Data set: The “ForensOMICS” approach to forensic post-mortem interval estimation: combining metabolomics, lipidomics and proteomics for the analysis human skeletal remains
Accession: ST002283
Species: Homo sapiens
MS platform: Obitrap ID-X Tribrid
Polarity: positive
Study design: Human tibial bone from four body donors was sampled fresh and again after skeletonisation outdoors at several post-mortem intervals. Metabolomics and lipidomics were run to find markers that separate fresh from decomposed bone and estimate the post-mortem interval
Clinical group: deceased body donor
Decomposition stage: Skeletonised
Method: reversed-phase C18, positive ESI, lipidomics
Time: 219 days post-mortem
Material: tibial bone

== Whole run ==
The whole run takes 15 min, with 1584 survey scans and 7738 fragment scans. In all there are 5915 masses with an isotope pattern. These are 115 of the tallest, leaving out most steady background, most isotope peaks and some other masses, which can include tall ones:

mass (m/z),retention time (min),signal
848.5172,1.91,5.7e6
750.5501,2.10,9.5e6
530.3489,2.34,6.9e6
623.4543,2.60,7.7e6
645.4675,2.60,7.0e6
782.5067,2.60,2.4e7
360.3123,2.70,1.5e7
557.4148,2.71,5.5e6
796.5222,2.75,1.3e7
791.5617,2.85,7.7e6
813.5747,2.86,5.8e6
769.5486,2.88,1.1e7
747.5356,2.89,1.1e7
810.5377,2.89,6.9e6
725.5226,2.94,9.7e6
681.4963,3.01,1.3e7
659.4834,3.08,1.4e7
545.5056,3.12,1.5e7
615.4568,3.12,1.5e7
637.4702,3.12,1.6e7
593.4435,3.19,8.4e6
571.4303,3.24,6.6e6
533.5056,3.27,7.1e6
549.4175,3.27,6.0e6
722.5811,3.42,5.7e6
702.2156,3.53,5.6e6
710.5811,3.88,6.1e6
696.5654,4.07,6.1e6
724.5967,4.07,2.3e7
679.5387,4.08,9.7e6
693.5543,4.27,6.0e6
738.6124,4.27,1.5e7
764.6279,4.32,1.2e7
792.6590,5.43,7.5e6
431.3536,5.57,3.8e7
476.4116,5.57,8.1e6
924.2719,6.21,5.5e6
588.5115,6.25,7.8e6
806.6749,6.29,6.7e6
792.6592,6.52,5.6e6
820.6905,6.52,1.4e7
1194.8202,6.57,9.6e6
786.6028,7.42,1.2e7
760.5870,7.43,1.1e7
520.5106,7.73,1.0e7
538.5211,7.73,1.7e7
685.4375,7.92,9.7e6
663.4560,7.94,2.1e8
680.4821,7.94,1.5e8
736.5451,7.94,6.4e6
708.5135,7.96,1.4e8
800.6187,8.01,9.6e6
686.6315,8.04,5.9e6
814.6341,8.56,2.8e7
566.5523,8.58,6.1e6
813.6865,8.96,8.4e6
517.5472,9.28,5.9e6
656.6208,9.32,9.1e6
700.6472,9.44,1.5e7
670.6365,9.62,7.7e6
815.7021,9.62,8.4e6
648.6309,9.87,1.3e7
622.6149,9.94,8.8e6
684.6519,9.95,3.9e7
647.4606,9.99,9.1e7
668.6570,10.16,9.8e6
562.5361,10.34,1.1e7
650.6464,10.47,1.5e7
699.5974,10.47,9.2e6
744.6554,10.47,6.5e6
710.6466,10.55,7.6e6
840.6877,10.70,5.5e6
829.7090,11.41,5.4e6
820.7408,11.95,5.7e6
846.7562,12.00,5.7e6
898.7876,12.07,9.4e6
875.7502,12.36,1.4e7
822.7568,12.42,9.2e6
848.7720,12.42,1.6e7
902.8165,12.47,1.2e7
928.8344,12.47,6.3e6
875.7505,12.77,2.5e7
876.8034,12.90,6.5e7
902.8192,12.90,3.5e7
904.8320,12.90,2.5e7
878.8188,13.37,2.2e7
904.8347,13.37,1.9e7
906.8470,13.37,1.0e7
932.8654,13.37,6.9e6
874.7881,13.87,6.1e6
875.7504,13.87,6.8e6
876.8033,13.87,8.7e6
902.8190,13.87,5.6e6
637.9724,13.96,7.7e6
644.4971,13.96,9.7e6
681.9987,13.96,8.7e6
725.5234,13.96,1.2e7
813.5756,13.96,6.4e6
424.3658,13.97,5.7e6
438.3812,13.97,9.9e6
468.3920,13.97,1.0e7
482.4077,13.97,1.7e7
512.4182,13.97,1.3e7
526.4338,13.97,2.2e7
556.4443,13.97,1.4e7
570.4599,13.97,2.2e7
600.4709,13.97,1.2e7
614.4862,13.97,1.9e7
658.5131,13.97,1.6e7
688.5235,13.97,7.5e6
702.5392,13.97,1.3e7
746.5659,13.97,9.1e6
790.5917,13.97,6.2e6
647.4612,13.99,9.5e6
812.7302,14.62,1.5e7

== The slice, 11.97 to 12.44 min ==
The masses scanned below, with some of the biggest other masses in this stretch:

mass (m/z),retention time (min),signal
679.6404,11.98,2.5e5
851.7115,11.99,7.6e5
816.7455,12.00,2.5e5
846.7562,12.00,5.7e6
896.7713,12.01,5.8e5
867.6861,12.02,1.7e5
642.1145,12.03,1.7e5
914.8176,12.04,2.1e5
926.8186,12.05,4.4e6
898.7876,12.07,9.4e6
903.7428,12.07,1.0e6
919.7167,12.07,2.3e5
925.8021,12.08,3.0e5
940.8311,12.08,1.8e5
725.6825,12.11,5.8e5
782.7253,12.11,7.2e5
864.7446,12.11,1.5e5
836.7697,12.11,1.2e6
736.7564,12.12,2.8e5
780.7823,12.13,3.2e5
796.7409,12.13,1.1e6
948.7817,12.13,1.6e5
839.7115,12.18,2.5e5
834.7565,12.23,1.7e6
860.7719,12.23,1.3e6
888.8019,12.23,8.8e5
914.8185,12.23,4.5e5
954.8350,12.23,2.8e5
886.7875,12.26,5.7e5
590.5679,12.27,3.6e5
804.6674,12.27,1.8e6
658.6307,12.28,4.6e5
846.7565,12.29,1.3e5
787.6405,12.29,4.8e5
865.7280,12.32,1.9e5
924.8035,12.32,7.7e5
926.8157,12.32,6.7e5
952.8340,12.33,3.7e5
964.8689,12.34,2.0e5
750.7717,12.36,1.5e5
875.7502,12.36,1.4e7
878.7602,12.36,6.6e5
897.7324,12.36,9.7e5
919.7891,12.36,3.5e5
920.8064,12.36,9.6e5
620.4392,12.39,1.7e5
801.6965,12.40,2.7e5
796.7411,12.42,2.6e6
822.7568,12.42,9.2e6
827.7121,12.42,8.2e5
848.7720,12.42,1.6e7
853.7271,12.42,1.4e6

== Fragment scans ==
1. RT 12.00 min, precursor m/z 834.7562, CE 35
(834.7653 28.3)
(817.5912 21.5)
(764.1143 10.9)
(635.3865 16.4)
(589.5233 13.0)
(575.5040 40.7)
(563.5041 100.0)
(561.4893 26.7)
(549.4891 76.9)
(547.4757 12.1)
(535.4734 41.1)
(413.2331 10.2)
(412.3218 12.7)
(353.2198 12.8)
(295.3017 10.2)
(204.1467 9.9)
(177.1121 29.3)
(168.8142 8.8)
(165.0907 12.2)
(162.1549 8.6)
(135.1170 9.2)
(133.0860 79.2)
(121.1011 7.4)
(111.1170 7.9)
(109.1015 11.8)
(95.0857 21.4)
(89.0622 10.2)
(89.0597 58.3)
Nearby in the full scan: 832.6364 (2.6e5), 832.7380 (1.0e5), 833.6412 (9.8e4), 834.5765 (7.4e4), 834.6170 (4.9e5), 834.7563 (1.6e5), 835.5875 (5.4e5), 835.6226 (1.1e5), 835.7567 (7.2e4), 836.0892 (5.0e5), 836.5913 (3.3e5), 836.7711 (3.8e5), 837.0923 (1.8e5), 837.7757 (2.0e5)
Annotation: Tentative composition C52H100NO6+.

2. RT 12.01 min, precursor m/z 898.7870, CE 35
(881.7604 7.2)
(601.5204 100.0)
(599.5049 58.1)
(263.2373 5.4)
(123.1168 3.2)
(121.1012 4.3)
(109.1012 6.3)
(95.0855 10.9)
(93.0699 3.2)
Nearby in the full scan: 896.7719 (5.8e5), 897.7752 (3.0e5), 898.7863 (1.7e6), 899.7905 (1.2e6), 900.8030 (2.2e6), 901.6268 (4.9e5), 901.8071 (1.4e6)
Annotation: Lipid: TG 54:5 (C57H100O6, [M+NH4]+). Sum composition; the individual chains are not resolved.

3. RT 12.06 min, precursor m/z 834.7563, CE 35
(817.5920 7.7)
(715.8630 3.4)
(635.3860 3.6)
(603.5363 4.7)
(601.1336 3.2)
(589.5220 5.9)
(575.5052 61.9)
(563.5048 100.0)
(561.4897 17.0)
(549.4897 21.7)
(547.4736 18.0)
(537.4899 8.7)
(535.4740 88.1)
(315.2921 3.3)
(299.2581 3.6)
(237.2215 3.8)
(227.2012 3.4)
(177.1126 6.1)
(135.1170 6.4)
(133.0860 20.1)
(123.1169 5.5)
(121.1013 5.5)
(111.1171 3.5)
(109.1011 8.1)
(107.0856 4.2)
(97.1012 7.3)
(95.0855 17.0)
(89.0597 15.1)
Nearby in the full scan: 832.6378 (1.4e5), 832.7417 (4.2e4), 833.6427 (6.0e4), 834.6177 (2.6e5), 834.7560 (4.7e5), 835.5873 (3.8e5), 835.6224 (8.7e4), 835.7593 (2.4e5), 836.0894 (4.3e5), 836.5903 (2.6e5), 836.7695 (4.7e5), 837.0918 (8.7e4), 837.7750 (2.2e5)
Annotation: [M+NH4]+ of TG 49:2, C52H96O6 (rule-based lipid annotation). Sum composition; the individual chains are not resolved.

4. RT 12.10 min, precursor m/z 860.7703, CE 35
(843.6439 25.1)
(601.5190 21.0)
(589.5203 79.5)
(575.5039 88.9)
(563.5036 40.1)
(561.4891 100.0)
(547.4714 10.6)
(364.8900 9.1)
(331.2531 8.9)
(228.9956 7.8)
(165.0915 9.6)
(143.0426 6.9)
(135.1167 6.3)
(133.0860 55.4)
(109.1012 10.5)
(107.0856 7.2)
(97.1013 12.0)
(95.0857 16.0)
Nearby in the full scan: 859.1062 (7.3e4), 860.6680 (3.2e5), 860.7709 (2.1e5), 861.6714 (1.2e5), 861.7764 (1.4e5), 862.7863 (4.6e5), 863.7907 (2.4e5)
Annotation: Ion C54H102NO6+, likely [M+NH4]+ of C54H98O6; structure open.

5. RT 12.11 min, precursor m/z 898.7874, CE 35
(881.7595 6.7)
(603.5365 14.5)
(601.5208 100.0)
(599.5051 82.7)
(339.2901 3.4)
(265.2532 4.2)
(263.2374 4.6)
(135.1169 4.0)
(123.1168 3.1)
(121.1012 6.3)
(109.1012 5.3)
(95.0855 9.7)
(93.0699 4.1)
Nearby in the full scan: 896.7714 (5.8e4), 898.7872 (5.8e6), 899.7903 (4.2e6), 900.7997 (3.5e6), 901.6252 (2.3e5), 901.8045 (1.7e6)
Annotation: Assigned product ions: 601.5208 C39H69O4+, 599.5051 C39H67O4+. [M+NH4]+ of TG 54:5, C57H100O6 (rule-based lipid annotation).

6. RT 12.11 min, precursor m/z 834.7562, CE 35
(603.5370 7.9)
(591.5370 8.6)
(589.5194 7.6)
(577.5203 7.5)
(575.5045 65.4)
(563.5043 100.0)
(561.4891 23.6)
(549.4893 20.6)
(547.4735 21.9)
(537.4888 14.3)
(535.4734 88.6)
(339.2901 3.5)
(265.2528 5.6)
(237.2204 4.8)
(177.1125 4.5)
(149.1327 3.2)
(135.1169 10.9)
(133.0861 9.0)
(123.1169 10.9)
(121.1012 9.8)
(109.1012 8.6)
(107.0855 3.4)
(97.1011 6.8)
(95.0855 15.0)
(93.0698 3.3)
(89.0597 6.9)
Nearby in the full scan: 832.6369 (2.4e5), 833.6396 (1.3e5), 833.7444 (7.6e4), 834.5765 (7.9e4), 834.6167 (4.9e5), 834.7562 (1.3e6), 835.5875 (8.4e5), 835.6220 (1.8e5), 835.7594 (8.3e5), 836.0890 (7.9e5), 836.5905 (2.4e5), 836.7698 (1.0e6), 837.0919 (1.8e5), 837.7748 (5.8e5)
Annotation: Assigned ions: 563.5043 C36H67O4+, 535.4734 C34H63O4+. triacylglycerol; TG 49:2; C52H96O6; [M+NH4]+.

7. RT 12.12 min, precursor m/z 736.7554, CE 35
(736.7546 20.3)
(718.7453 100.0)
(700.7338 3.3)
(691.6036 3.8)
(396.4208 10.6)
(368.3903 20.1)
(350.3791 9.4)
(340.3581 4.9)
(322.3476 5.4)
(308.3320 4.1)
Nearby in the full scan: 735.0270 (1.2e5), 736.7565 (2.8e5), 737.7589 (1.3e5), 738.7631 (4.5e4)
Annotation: Ion C48H98NO3+, likely [M+H]+ of C48H97NO3; structure open.

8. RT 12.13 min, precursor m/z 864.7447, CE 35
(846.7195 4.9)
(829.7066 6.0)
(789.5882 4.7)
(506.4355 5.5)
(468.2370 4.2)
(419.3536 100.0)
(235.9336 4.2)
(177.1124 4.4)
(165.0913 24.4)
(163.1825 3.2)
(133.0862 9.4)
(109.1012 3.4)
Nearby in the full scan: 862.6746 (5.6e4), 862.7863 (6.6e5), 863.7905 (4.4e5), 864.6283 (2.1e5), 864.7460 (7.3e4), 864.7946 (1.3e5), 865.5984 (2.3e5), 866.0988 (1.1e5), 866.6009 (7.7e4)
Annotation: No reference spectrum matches. No formula scored well. Low-mass fragments fit 165.0913 C10H13O2+. The spectrum may be mixed.

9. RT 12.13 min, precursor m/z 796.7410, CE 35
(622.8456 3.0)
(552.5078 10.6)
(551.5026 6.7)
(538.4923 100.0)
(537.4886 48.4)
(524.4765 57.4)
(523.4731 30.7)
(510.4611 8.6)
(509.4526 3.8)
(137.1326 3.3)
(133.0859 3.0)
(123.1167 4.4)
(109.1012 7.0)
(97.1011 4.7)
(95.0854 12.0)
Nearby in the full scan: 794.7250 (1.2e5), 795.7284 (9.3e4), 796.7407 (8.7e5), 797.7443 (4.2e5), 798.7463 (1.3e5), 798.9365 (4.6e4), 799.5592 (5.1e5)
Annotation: Assigned product ions: 537.4886 C34H65O4+, 523.4731 C33H63O4+. [M+NH4]+ of TG 46:0, C49H94O6 (rule-based lipid annotation).

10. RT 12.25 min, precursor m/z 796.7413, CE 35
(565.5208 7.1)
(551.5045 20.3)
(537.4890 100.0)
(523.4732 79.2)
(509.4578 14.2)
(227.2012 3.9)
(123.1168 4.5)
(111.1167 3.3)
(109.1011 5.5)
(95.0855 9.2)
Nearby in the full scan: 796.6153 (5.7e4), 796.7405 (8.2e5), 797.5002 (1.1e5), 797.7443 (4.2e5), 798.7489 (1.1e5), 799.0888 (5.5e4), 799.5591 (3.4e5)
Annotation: Lipid: TG 46:0 (C49H94O6, [M+NH4]+).

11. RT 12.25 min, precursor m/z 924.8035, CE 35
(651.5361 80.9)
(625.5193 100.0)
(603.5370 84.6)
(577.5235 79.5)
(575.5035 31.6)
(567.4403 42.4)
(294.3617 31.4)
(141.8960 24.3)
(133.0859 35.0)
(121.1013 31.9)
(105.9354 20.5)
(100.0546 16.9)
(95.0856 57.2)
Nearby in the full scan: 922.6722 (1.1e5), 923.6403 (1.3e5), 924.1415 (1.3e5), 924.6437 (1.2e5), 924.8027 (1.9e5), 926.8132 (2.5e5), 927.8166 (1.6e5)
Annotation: Fragments: 651.5361 C43H71O4+, 625.5193 C41H69O4+, 603.5370 C39H71O4+, 95.0856 C7H11+. Ion formula C59H106NO6+; adduct and structure open. Class: Glycerolipids.

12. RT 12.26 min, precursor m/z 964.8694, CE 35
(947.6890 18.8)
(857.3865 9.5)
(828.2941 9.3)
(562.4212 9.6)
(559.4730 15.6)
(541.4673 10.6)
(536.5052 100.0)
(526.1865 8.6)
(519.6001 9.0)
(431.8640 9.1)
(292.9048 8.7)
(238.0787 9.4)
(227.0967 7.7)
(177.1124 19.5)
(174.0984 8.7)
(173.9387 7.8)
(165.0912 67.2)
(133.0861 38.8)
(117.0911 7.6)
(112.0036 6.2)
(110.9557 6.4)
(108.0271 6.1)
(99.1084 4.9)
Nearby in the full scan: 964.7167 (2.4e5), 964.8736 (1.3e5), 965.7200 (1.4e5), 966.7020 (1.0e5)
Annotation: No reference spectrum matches. No formula scored well. Low-mass fragments fit 117.0911 C6H13O2+, 112.0036 C4H2NO3+. The spectrum may be mixed.

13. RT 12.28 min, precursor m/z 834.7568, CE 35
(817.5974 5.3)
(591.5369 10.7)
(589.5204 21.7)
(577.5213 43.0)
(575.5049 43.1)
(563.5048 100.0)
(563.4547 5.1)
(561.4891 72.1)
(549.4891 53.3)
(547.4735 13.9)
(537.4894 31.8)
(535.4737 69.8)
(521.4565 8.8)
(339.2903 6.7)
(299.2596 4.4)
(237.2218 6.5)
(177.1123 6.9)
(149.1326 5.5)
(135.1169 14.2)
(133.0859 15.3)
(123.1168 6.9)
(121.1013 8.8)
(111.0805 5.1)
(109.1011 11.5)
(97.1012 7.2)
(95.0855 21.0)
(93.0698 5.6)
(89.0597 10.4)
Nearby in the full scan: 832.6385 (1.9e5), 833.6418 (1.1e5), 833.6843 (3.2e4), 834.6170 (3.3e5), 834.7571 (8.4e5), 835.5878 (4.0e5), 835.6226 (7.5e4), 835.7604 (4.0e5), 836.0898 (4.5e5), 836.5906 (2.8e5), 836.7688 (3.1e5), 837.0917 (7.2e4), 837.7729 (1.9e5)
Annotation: Level 3: TG 49:2 | C52H96O6 | [M+NH4]+.

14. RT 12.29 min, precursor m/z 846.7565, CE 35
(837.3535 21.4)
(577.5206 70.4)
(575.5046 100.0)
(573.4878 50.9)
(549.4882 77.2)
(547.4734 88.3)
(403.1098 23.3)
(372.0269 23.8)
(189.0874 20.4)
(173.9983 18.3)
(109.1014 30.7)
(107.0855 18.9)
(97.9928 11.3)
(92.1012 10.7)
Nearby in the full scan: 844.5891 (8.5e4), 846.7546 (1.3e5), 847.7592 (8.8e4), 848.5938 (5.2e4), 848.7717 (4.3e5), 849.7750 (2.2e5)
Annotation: Ion C53H100NO6+, likely [M+NH4]+ of C53H96O6; structure open.

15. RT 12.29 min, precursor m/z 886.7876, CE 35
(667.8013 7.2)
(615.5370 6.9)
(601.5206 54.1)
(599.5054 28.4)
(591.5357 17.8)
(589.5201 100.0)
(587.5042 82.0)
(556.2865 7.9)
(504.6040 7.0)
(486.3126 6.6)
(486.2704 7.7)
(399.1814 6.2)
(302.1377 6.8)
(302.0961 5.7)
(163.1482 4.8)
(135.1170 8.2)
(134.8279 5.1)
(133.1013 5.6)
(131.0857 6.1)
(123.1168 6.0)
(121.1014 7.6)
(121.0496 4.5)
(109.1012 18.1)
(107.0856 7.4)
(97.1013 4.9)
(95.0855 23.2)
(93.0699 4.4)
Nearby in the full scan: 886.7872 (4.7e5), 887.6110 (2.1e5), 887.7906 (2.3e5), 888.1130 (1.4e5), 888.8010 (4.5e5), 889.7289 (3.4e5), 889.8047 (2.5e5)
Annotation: [M+NH4]+ of TG 53:4, C56H100O6 (rule-based lipid annotation). Only the total of carbons and double bonds is known.

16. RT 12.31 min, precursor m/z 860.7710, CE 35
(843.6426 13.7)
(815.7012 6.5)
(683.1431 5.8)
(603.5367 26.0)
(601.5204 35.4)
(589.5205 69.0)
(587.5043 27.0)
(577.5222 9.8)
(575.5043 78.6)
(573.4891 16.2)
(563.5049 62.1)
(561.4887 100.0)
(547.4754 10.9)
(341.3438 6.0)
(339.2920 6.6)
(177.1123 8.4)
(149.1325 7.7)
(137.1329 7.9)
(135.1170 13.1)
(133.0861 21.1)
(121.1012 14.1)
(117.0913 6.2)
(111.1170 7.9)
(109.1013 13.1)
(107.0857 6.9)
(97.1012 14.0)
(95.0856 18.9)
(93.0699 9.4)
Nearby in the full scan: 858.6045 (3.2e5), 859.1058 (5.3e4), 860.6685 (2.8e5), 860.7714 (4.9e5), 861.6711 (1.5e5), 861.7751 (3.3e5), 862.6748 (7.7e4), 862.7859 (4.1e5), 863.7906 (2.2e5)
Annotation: Assigned product ions: 601.5204 C39H69O4+, 589.5205 C38H69O4+, 587.5043 C38H67O4+, 575.5043 C37H67O4+, 563.5049 C36H67O4+, 561.4887 C36H65O4+. Lipid: TG 51:3 (C54H98O6, [M+NH4]+).

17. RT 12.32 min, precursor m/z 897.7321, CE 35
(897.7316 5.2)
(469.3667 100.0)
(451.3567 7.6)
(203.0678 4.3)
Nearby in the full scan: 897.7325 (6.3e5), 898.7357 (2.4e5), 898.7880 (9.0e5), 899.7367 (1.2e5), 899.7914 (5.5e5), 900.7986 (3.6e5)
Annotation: Tentative composition C55H102KO6+.

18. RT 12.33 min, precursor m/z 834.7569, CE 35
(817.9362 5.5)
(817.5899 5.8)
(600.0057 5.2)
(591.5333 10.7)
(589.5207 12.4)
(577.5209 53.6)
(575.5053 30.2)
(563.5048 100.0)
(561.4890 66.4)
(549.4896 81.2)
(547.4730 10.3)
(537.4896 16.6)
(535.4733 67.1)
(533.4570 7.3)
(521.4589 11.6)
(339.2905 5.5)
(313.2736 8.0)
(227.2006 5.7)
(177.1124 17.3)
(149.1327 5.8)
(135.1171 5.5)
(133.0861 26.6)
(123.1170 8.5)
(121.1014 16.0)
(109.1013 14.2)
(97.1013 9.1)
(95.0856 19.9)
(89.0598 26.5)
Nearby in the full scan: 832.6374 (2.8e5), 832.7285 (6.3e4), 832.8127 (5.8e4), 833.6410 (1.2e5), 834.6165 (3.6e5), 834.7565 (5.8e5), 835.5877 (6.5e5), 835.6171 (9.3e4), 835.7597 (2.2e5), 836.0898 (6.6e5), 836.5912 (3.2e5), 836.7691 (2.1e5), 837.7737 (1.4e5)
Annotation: [M+NH4]+ of TG 49:2, C52H96O6 (rule-based lipid annotation). Sum composition; the individual chains are not resolved.

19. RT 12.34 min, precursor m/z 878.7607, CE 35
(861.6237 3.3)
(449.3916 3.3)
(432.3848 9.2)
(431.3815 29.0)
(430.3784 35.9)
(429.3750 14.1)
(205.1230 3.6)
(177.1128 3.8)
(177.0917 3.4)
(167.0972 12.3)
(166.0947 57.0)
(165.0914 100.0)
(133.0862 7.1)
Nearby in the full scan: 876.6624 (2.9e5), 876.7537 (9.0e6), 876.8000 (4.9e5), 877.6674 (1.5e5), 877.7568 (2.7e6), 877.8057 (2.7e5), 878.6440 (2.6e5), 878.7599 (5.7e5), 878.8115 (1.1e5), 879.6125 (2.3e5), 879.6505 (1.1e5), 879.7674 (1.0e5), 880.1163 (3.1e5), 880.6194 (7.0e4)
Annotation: Tentative composition C57H100NO5+. Another ion of the same compound would help confirm this.

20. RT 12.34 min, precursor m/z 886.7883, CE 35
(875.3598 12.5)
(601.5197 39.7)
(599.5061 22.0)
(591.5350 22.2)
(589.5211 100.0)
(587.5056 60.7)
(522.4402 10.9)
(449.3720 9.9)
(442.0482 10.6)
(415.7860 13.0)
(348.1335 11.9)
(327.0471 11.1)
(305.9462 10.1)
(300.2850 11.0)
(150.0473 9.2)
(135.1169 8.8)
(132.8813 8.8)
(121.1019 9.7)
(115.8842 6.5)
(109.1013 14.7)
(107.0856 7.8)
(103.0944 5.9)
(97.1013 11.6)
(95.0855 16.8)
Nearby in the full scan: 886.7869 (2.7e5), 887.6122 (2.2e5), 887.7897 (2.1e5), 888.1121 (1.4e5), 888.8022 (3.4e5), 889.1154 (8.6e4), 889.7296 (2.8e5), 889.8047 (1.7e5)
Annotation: Level 3: TG 53:4 | C56H100O6 | [M+NH4]+.

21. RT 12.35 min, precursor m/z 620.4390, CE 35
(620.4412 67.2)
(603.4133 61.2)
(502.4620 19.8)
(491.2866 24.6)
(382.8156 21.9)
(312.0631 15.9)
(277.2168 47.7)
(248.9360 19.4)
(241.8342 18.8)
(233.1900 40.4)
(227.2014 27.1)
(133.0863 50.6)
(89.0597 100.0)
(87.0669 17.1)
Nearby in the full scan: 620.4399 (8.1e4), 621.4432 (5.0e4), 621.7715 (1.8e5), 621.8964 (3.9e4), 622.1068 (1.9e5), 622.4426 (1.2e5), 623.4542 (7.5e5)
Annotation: Ion C32H62NO10+, likely [M+NH4]+ of C32H58O10; structure open.
Structure candidates for C32H58O10 [M+NH4]+, most likely first: Igepal CA, CC(C)(C)CC(C)(C)c1ccc(OCCOCCOCCOCCOCCOCCOCCOCCOCCO)cc1, p=0.29; CCCCCCCCc1ccc(OCCOCCOCCOCCOCCOCCOCCOCCOCCO)cc1, p=0.17; CCCCCCCCc1ccccc1OCCOCCOCCOCCOCCOCCOCCOCCOCCO, p=0.03; something else, p=0.51

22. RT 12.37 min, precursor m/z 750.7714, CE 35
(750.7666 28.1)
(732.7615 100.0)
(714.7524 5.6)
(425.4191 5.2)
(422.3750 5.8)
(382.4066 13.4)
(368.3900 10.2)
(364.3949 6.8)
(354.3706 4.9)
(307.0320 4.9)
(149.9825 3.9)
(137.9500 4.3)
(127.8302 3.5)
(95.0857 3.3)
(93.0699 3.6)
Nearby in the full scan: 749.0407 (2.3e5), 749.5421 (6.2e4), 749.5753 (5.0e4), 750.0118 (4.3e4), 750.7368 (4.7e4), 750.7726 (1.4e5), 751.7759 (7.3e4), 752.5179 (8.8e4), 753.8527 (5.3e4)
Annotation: Ion C49H100NO3+, likely [M+H]+ of C49H99NO3; structure open.

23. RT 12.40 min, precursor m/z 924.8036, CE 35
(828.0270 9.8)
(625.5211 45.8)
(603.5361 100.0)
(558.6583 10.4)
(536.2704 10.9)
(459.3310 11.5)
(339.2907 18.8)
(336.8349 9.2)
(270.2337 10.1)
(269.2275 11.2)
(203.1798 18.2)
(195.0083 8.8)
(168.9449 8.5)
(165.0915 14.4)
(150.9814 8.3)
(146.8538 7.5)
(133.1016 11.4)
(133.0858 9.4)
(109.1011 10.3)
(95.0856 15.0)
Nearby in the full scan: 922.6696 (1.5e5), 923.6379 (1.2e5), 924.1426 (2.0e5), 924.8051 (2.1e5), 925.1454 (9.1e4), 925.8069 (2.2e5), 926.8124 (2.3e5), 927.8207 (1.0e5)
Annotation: Tentative composition C59H106NO6+.

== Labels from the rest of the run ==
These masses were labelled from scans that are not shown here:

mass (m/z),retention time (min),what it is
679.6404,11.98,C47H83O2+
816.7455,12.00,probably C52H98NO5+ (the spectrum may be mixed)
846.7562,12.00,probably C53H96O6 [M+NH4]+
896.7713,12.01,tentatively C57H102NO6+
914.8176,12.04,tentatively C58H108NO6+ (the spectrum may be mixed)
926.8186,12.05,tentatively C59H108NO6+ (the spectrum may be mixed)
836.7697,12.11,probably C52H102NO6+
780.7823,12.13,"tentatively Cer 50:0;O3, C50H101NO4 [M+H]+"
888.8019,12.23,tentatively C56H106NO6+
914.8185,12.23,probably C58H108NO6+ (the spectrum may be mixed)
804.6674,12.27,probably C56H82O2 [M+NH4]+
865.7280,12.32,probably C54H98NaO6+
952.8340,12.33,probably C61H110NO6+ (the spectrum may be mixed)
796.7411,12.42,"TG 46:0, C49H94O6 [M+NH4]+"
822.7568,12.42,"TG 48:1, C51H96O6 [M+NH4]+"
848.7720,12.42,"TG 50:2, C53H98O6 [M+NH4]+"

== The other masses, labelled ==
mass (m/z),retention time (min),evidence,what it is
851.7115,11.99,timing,probably [M+Na]+ of the molecule that gives 846.7562 (C53H96O6)
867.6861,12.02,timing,probably [M+K]+ of the molecule that gives 846.7562 (C53H96O6)
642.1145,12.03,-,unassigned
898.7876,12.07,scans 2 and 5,"TG 54:5, C57H100O6 [M+NH4]+"
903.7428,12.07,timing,probably [M+Na]+ of the molecule that gives 898.7876 (TG 54:5)
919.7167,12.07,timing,probably [M+K]+ of the molecule that gives 898.7876 (TG 54:5)
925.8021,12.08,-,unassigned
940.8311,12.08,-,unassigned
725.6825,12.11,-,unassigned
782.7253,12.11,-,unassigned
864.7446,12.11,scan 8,unassigned
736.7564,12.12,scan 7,probably C48H97NO3 [M+H]+
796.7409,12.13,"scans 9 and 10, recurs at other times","TG 46:0, C49H94O6 [M+NH4]+ (perhaps background, or a peak's tail)"
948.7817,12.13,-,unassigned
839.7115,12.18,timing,probably [M+Na]+ of the molecule that gives 834.7565 (TG 49:2)
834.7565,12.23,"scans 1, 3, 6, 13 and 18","TG 49:2, C52H96O6 [M+NH4]+"
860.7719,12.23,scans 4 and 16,"TG 51:3, C54H98O6 [M+NH4]+"
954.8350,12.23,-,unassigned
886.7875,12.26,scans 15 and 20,"TG 53:4, C56H100O6 [M+NH4]+"
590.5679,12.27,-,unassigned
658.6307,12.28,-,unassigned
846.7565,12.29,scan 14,probably C53H96O6 [M+NH4]+
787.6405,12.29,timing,probably [M+H]+ of the molecule that gives 804.6674 (C56H82O2)
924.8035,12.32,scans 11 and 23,C59H106NO6+
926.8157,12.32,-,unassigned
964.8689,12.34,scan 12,unassigned
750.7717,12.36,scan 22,probably C49H99NO3 [M+H]+
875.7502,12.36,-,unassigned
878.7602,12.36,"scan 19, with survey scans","probably an isotope peak of 875.7502, and not the ion that its scan alone suggests"
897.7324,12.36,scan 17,tentatively C55H102KO6+
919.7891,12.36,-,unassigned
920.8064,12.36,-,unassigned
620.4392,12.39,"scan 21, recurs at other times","probably C32H58O10 [M+NH4]+ (perhaps background, or a peak's tail)"
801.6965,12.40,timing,probably [M+Na]+ of the molecule that gives 796.7411 (TG 46:0)
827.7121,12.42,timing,probably [M+Na]+ of the molecule that gives 822.7568 (TG 48:1)
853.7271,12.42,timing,probably [M+Na]+ of the molecule that gives 848.7720 (TG 50:2)

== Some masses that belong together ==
- At 12.00 min, 3 masses probably come from one molecule, C53H96O6: 846.7562 [M+NH4]+, 851.7115 [M+Na]+ and 867.6861 [M+K]+.
- At 12.07 min, 3 masses probably come from one molecule, TG 54:5 (C57H100O6): 898.7876 [M+NH4]+, 903.7428 [M+Na]+ and 919.7167 [M+K]+.
- At 12.23 min, 2 masses probably come from one molecule, TG 49:2 (C52H96O6): 834.7565 [M+NH4]+ and 839.7115 [M+Na]+.
- At 12.27 min, 2 masses probably come from one molecule, C56H82O2: 804.6674 [M+NH4]+ and 787.6405 [M+H]+.
- At 12.42 min, 2 masses probably come from one molecule, TG 50:2 (C53H98O6): 848.7720 [M+NH4]+ and 853.7271 [M+Na]+.
- At 12.42 min, 2 masses probably come from one molecule, TG 48:1 (C51H96O6): 822.7568 [M+NH4]+ and 827.7121 [M+Na]+.
- At 12.42 min, 2 masses probably come from one molecule, TG 46:0 (C49H94O6): 796.7411 [M+NH4]+ and 801.6965 [M+Na]+.